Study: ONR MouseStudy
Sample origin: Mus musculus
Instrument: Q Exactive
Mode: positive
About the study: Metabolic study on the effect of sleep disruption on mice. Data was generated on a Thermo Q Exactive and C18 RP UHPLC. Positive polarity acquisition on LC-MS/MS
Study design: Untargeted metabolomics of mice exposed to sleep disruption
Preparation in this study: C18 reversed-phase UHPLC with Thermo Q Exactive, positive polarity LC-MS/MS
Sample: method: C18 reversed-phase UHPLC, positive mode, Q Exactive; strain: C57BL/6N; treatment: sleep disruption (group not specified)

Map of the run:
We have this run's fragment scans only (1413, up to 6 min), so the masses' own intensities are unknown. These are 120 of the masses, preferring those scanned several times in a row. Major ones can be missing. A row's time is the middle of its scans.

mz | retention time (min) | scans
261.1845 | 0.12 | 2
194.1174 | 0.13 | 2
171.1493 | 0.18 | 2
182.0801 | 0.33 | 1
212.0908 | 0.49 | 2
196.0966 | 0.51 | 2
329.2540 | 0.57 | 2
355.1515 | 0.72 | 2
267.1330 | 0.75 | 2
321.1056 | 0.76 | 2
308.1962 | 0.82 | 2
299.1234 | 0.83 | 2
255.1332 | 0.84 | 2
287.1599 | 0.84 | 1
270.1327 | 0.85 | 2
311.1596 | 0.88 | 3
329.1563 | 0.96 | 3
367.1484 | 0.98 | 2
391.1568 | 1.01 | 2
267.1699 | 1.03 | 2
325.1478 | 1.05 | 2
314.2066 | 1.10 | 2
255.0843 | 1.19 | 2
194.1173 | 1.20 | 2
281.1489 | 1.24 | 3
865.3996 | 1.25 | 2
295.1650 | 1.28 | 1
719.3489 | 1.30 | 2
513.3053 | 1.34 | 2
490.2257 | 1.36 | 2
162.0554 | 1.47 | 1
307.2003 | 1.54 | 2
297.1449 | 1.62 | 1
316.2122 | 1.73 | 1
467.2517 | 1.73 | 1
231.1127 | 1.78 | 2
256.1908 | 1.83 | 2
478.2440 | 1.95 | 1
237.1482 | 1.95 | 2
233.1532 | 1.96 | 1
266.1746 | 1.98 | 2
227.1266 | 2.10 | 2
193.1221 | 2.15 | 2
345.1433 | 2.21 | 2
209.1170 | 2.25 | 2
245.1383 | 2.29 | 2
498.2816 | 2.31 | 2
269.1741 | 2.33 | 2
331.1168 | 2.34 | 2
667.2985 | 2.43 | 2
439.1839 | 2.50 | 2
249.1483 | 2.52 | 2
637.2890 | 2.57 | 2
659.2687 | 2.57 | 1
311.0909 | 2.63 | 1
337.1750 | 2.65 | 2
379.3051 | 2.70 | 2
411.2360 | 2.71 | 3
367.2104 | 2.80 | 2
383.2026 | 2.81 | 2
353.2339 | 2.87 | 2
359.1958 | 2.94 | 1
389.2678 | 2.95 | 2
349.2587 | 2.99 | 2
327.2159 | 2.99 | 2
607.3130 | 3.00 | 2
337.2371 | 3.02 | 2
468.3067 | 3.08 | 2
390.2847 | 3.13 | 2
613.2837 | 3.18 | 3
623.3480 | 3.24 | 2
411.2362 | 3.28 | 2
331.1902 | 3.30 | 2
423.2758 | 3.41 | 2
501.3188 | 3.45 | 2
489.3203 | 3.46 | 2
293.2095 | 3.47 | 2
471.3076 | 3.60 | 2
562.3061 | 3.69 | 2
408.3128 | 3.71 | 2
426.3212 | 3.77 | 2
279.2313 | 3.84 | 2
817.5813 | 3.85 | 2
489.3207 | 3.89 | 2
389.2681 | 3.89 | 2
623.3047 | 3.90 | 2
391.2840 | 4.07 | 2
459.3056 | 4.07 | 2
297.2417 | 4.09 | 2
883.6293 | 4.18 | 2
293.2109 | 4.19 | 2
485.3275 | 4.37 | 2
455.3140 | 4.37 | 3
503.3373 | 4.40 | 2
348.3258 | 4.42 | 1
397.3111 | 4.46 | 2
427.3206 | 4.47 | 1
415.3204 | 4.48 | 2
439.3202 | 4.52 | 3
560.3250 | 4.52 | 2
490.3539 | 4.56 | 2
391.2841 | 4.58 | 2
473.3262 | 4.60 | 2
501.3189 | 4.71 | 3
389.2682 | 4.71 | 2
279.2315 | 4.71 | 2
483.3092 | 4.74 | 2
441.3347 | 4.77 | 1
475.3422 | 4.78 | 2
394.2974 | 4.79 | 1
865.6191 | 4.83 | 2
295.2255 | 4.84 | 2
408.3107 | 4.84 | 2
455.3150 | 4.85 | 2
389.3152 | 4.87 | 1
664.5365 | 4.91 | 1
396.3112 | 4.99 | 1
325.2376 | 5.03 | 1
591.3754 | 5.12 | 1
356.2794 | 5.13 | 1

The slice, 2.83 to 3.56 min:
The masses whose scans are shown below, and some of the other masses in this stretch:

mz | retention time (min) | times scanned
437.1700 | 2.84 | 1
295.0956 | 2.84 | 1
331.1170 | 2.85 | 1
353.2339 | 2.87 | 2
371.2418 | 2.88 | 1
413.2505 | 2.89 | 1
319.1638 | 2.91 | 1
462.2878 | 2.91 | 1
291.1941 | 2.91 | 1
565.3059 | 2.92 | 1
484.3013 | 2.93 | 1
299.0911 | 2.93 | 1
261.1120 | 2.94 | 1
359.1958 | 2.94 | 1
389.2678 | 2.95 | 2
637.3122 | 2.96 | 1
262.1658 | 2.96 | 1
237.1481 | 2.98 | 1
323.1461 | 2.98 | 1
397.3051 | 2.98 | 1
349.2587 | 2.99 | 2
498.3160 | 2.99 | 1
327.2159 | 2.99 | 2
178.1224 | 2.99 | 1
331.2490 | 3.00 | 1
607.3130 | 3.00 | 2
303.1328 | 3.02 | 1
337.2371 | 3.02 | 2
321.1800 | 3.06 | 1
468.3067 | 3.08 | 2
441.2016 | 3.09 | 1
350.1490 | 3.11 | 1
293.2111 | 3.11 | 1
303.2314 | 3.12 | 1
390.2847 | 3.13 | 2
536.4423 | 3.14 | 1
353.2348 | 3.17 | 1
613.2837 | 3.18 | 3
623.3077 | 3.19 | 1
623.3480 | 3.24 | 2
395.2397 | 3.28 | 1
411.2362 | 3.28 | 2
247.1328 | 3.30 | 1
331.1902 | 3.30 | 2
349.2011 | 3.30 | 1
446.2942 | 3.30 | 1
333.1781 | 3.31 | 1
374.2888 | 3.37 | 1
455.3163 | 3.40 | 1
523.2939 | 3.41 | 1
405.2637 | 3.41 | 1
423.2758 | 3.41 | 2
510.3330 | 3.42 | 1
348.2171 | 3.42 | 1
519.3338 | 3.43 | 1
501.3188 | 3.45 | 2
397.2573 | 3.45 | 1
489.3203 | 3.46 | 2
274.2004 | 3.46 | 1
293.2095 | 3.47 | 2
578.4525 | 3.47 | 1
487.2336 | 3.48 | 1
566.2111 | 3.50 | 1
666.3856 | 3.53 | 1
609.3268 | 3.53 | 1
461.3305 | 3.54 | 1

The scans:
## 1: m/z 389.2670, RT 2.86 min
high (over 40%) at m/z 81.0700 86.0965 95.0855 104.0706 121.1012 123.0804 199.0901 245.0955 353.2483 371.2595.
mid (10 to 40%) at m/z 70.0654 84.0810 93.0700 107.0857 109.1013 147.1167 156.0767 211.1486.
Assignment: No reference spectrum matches. Formula: undetermined. Low-mass fragments fit 123.0804 C8H11O+, 104.0706 C4H10NO2+, 95.0855 C7H11+, 86.0965 C5H12N+, 81.0700 C6H9+.

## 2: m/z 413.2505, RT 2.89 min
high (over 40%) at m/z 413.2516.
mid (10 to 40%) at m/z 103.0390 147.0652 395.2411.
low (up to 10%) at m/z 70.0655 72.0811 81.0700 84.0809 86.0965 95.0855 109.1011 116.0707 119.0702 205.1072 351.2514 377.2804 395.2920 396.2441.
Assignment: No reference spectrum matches. Formula: undetermined. Precursor loses H2O to 395.2411. Low-mass fragments fit 103.0390 C4H7O3+, 86.0965 C5H12N+, 84.0809 C5H10N+, 72.0811 C4H10N+, 70.0655 C4H8N+.

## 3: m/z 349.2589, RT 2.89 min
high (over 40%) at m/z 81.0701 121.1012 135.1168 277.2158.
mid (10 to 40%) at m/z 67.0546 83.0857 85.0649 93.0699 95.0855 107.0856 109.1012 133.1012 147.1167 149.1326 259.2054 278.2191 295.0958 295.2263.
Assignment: Ion C18H37O6+, likely [M+H]+ of C18H36O6; structure open. Confidence 0.98.
Chance of each structure for C18H36O6 [M+H]+: 0.19 9,10,12,13-Tetrahydroxyoctadecanoic acid, CCCCCC(O)C(O)CC(O)C(O)CCCCCCCC(=O)O; 0.05 O=C(O)CCCCCCCC(O)CCC(O)C(O)CCCCCO (in silico); 0.76 none of these

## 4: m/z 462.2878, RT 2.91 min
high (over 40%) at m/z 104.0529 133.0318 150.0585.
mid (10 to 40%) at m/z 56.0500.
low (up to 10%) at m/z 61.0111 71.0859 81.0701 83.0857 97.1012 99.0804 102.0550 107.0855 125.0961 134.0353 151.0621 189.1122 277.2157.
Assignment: Tentative composition C23H44NO6S+. Confidence 0.72.

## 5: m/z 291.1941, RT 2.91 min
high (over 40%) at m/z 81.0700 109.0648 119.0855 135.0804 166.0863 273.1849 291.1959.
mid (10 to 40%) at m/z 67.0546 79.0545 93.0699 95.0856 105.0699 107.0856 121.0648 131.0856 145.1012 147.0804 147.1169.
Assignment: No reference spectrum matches. Formula: undetermined. Precursor loses H2O to 273.1849. Low-mass fragments fit 135.0804 C9H11O+, 119.0855 C9H11+, 109.0648 C7H9O+, 81.0700 C6H9+, 67.0546 C5H7+.

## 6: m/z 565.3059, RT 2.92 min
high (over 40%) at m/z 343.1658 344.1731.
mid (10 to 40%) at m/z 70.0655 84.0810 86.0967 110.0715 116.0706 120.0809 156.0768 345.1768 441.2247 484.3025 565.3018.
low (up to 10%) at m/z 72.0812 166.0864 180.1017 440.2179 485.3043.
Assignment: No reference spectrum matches. Formula: undetermined. Low-mass fragments fit 120.0809 C8H10N+, 116.0706 C5H10NO2+, 86.0967 C5H12N+, 84.0810 C5H10N+, 70.0655 C4H8N+.

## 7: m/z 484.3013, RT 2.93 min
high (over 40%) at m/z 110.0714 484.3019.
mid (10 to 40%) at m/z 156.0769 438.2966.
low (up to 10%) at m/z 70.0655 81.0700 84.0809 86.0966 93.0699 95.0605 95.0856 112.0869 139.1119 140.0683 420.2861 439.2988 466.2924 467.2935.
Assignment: Ion C24H42N3O7+, likely [M+H]+ of C24H41N3O7; structure open. This scan alone may not settle the call. Confidence 0.77.

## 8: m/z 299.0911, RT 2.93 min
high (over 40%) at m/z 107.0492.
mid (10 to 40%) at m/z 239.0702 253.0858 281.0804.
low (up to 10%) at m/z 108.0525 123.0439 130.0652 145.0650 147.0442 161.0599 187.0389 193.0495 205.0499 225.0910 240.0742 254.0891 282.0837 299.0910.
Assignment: Ion C17H15O5+, likely [M+H]+ of C17H14O5; structure open. Confidence 0.90.
Chance of each structure for C17H14O5 [M+H]+: 0.50 O=C1C=C(c2ccc(O)cc2O)C(Cc2ccc(O)cc2)O1; 0.04 Eutypoid D, O=C1OCC(Cc2ccc(O)cc2)=C1c1cc(O)cc(O)c1; 0.04 O=C(O)C=C1c2ccc(O)cc2OC1Cc1ccc(O)cc1; 0.42 none of these

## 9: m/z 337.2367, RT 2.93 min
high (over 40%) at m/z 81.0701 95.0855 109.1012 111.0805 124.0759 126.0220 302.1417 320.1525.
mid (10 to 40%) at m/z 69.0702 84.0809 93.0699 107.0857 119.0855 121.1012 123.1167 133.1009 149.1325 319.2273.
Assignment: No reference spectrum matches. Formula: undetermined. Precursor loses H2O to 319.2273. Low-mass fragments fit 124.0759 C7H10NO+, 111.0805 C7H11O+, 109.1012 C8H13+, 95.0855 C7H11+, 81.0701 C6H9+.

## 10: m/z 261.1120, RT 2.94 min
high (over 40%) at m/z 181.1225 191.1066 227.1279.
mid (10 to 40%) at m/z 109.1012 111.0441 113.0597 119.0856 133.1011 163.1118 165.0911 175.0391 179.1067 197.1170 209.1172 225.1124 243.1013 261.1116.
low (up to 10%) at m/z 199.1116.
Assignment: Ion C15H17O4+, likely [M+H]+ of C15H16O4; structure open. Confidence 0.84.

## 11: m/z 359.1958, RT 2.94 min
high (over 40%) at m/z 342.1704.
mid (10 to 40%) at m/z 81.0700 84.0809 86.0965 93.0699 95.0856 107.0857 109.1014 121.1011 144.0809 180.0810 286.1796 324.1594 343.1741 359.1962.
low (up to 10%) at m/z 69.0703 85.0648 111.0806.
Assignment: Ion C20H27N2O4+, likely [M+H]+ of C20H26N2O4; structure open. This scan alone may not settle the call. Confidence 0.72.
Chance of each structure for C20H26N2O4 [M+H]+: 0.14 O=C(O)CCCCCCCC1NC(C(=O)O)Cc2c1[nH]c1ccccc21 (in silico); 0.86 none of these

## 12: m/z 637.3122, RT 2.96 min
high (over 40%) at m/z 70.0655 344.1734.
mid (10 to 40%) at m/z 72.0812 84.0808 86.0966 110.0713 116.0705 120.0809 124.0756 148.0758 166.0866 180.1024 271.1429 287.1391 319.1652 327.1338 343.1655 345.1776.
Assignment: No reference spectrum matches. Tentative formulas, best first: C35H45N2O9+, score 0.08. Low-mass fragments fit 116.0705 C5H10NO2+, 86.0966 C5H12N+, 84.0808 C5H10N+, 72.0812 C4H10N+, 70.0655 C4H8N+.

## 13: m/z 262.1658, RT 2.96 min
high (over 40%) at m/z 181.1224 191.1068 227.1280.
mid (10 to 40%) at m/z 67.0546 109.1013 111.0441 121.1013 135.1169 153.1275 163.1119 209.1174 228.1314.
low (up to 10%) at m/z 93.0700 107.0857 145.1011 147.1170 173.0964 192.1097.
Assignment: The ion is C12H24NO5+. Confidence 1.00.

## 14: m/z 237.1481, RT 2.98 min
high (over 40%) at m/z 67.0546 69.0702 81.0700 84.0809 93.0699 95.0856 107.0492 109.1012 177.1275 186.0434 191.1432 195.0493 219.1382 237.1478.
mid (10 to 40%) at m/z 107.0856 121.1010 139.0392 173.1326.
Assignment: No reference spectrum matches. Formula: undetermined. Precursor loses H2O to 219.1382, CH2O2 to 191.1432, C2H4O2 to 177.1275, CH2O2 + H2O to 173.1326. Low-mass fragments fit 109.1012 C8H13+, 107.0492 C7H7O+, 95.0856 C7H11+, 84.0809 C5H10N+, 69.0702 C5H9+.

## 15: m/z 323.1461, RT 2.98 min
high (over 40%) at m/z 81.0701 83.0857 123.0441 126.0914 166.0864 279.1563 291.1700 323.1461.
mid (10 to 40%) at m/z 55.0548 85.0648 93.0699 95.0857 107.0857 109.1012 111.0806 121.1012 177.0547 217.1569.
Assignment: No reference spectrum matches. Formula: undetermined. Precursor loses CO2 to 279.1563. Low-mass fragments fit 126.0914 C7H12NO+, 123.0441 C7H7O2+, 95.0857 C7H11+, 83.0857 C6H11+, 81.0701 C6H9+.

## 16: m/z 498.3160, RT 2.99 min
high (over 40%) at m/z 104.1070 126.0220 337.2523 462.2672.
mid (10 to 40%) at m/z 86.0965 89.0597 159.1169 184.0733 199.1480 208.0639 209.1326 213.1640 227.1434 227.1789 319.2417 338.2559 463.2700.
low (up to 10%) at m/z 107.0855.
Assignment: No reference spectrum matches. Formula: undetermined. Low-mass fragments fit 159.1169 C12H15+, 107.0855 C8H11+, 104.1070 C5H14NO+, 89.0597 C4H9O2+, 86.0965 C5H12N+.

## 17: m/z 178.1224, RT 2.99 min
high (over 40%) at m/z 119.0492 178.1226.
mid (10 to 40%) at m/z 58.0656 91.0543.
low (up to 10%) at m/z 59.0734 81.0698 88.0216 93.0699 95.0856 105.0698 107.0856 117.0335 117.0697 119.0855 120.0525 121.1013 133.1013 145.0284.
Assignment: The ion is C11H16NO+. Confidence 1.00.
Chance of each structure for C11H16NO [M]+: 0.34 (3-formylphenyl)methyl-trimethylazanium, C[N+](C)(C)Cc1cccc(C=O)c1; 0.27 (2-formylphenyl)methyl-trimethylazanium, C[N+](C)(C)Cc1ccccc1C=O; 0.16 trimethyl(phenacyl)azanium, C[N+](C)(C)CC(=O)c1ccccc1; 0.04 (4-formylphenyl)methyl-trimethylazanium, C[N+](C)(C)Cc1ccc(C=O)cc1; 0.19 none of these

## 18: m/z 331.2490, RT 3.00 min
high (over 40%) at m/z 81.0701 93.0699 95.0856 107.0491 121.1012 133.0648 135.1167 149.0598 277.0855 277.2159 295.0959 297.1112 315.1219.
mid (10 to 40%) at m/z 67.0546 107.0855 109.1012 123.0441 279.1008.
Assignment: Tentative composition C18H35O5+. Confidence 0.50.

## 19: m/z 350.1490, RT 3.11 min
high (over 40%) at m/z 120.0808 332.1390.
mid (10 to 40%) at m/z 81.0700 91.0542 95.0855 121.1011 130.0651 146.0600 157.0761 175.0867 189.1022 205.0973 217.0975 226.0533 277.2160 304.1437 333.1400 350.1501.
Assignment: Ion C20H20N3O3+, likely [M+H]+ of C20H19N3O3; structure open. Confidence 0.94.
Chance of each structure for C20H19N3O3 [M+H]+: 0.50 O=C1NC(Cc2ccccc2)C(=O)N2C1CC1(O)c3ccccc3NC21; 0.06 O=C1NC(Cc2cn(O)c3ccccc23)C(=O)NC1Cc1ccccc1; 0.44 none of these

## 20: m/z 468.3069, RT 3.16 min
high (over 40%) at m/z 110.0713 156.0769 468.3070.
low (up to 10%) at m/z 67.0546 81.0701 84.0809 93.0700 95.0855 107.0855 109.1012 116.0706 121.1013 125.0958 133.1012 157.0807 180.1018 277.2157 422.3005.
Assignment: Ion C24H42N3O6+, likely [M+H]+ of C24H41N3O6; structure open. Confidence 0.92.

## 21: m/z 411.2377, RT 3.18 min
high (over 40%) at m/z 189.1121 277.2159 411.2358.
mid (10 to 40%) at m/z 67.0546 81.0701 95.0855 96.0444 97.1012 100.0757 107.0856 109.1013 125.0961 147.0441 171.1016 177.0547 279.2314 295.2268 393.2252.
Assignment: The ion is best explained as C22H35O7+.

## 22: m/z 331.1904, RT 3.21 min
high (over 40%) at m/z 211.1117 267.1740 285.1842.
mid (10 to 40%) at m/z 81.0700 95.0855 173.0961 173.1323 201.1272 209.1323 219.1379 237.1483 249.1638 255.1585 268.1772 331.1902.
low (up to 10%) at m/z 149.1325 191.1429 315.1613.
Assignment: The ion is C20H27O4+. Confidence 1.00.

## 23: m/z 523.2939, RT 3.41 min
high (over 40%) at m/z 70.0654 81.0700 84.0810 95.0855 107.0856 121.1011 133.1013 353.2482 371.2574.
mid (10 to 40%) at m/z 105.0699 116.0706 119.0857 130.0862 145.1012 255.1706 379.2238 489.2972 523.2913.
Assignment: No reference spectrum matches. Formula: undetermined. Low-mass fragments fit 107.0856 C8H11+, 95.0855 C7H11+, 84.0810 C5H10N+, 81.0700 C6H9+, 70.0654 C4H8N+.

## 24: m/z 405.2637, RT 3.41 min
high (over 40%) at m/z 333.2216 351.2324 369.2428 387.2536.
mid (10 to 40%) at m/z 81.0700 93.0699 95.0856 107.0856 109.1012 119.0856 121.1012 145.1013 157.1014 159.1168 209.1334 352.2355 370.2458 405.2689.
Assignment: The ion is C24H37O5+. Confidence 1.00. Class: Steroids and steroid derivatives.

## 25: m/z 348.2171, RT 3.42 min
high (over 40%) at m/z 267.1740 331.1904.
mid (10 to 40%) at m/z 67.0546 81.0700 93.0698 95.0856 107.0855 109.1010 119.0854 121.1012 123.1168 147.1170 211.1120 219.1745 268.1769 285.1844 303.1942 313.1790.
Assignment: Ion C20H30NO4+, likely [M+NH4]+ of C20H26O4; structure open. This scan alone may not settle the call. Confidence 0.88.
Chance of each structure for C20H26O4 [M+NH4]+: 0.10 15-Hydroxy-7-oxodehydroabietic acid, CC(C)(O)c1ccc2c(c1)C(=O)CC1C(C)(C(=O)O)CCCC21C; 0.04 C=C1C(=O)C23CCC4C(C)(C(=O)O)CCCC4(C)C2=CCC1(O)C3; 0.03 C=C1C(=O)C23CCC4C5(C)CCCC4(OC5=O)C2(C)CCC1(O)C3; 0.83 none of these

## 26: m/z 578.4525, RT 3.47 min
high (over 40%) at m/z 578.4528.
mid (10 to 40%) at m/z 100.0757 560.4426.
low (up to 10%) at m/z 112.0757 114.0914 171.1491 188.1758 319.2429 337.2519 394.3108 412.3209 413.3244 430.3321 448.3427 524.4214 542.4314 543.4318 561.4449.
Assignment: Ion C33H60N3O5+, likely [M+H]+ of C33H59N3O5; structure open. Confidence 0.97.
Chance of each structure for C33H59N3O5 [M+H]+: 0.12 CC(=O)NCCCCNCCCNC(=O)CCC(C)C1CCC2C3C(O)C(O)C4CC(O)CCC4(C)C3CCC12C; 0.09 N-acetyl-spermidine-CA, CC(=O)NCCCCNCCCNC(=O)CCC(C)C1CCC2C3C(O)CC4CC(O)CCC4(C)C3CC(O)C12C; 0.03 CC(=O)NCCCNCCCCNC(=O)CCC(C)C1CCC2C3C(O)CC4CC(O)CCC4(C)C3CC(O)C12C (in silico); 0.76 none of these

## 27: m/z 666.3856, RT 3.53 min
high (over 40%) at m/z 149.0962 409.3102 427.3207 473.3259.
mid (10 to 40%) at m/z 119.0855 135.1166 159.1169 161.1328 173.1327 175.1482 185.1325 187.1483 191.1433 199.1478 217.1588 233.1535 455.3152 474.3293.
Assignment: Ion C35H56NO11+, likely [M+NH4]+ of C35H52O11; structure open. Confidence 0.95.

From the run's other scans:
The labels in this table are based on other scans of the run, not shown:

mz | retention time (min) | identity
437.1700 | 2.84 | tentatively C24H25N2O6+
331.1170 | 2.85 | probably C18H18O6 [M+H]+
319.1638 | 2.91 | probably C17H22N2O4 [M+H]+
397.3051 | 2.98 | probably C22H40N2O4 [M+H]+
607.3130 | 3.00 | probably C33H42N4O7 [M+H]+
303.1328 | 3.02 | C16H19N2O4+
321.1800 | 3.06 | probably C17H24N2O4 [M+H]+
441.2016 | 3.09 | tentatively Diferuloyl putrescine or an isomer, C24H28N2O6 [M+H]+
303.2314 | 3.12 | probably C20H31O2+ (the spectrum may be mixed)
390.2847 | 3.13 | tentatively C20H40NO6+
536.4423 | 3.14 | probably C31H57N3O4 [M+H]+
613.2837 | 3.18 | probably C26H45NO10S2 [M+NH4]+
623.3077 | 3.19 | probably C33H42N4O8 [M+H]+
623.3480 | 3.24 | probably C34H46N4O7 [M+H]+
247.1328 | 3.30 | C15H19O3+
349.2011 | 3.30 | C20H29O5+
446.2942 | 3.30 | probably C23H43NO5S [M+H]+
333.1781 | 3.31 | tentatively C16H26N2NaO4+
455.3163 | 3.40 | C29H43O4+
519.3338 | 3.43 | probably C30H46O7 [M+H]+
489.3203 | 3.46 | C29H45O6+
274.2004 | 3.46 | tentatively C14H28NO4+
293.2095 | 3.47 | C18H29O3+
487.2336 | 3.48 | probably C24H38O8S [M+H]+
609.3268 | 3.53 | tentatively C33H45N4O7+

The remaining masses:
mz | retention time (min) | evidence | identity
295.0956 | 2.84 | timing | probably [M+H-2H2O]+ of the molecule that gives 331.1170 (C18H18O6)
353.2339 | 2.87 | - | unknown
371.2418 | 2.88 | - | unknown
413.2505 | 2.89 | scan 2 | unknown
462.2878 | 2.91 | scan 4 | tentatively C23H44NO6S+
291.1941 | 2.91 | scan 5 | unknown
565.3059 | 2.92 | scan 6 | unknown
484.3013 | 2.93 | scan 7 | probably C24H41N3O7 [M+H]+
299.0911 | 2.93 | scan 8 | probably C17H14O5 [M+H]+
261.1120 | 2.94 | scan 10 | probably C15H16O4 [M+H]+
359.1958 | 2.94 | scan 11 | probably C20H26N2O4 [M+H]+
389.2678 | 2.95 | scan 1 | unknown
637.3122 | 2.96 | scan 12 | unknown
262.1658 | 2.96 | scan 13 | C12H24NO5+
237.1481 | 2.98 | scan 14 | unknown
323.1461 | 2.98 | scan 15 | unknown
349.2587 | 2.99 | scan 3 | probably C18H36O6 [M+H]+
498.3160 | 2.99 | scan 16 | unknown
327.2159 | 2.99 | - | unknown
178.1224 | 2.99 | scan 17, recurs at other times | C11H16NO+ (perhaps background, or a peak's tail)
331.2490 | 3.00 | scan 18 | tentatively C18H35O5+
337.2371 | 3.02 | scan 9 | unknown
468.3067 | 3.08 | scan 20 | probably C24H41N3O6 [M+H]+
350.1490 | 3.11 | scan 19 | probably C20H19N3O3 [M+H]+
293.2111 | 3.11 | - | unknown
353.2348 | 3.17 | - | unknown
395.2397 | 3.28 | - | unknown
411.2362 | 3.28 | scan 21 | C22H35O7+
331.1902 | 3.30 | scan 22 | C20H27O4+
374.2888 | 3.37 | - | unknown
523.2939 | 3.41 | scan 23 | unknown
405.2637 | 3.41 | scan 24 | C24H37O5+
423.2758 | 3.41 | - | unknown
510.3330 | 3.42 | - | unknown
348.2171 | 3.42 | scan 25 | probably C20H26O4 [M+NH4]+
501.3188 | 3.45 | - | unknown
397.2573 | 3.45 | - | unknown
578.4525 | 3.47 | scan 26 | probably C33H59N3O5 [M+H]+
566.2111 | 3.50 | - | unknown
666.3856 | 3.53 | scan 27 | probably C35H52O11 [M+NH4]+
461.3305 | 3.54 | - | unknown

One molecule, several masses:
- At 2.85 min, 2 masses probably come from one molecule, C18H18O6: 331.1170 [M+H]+ and 295.0956 [M+H-2H2O]+.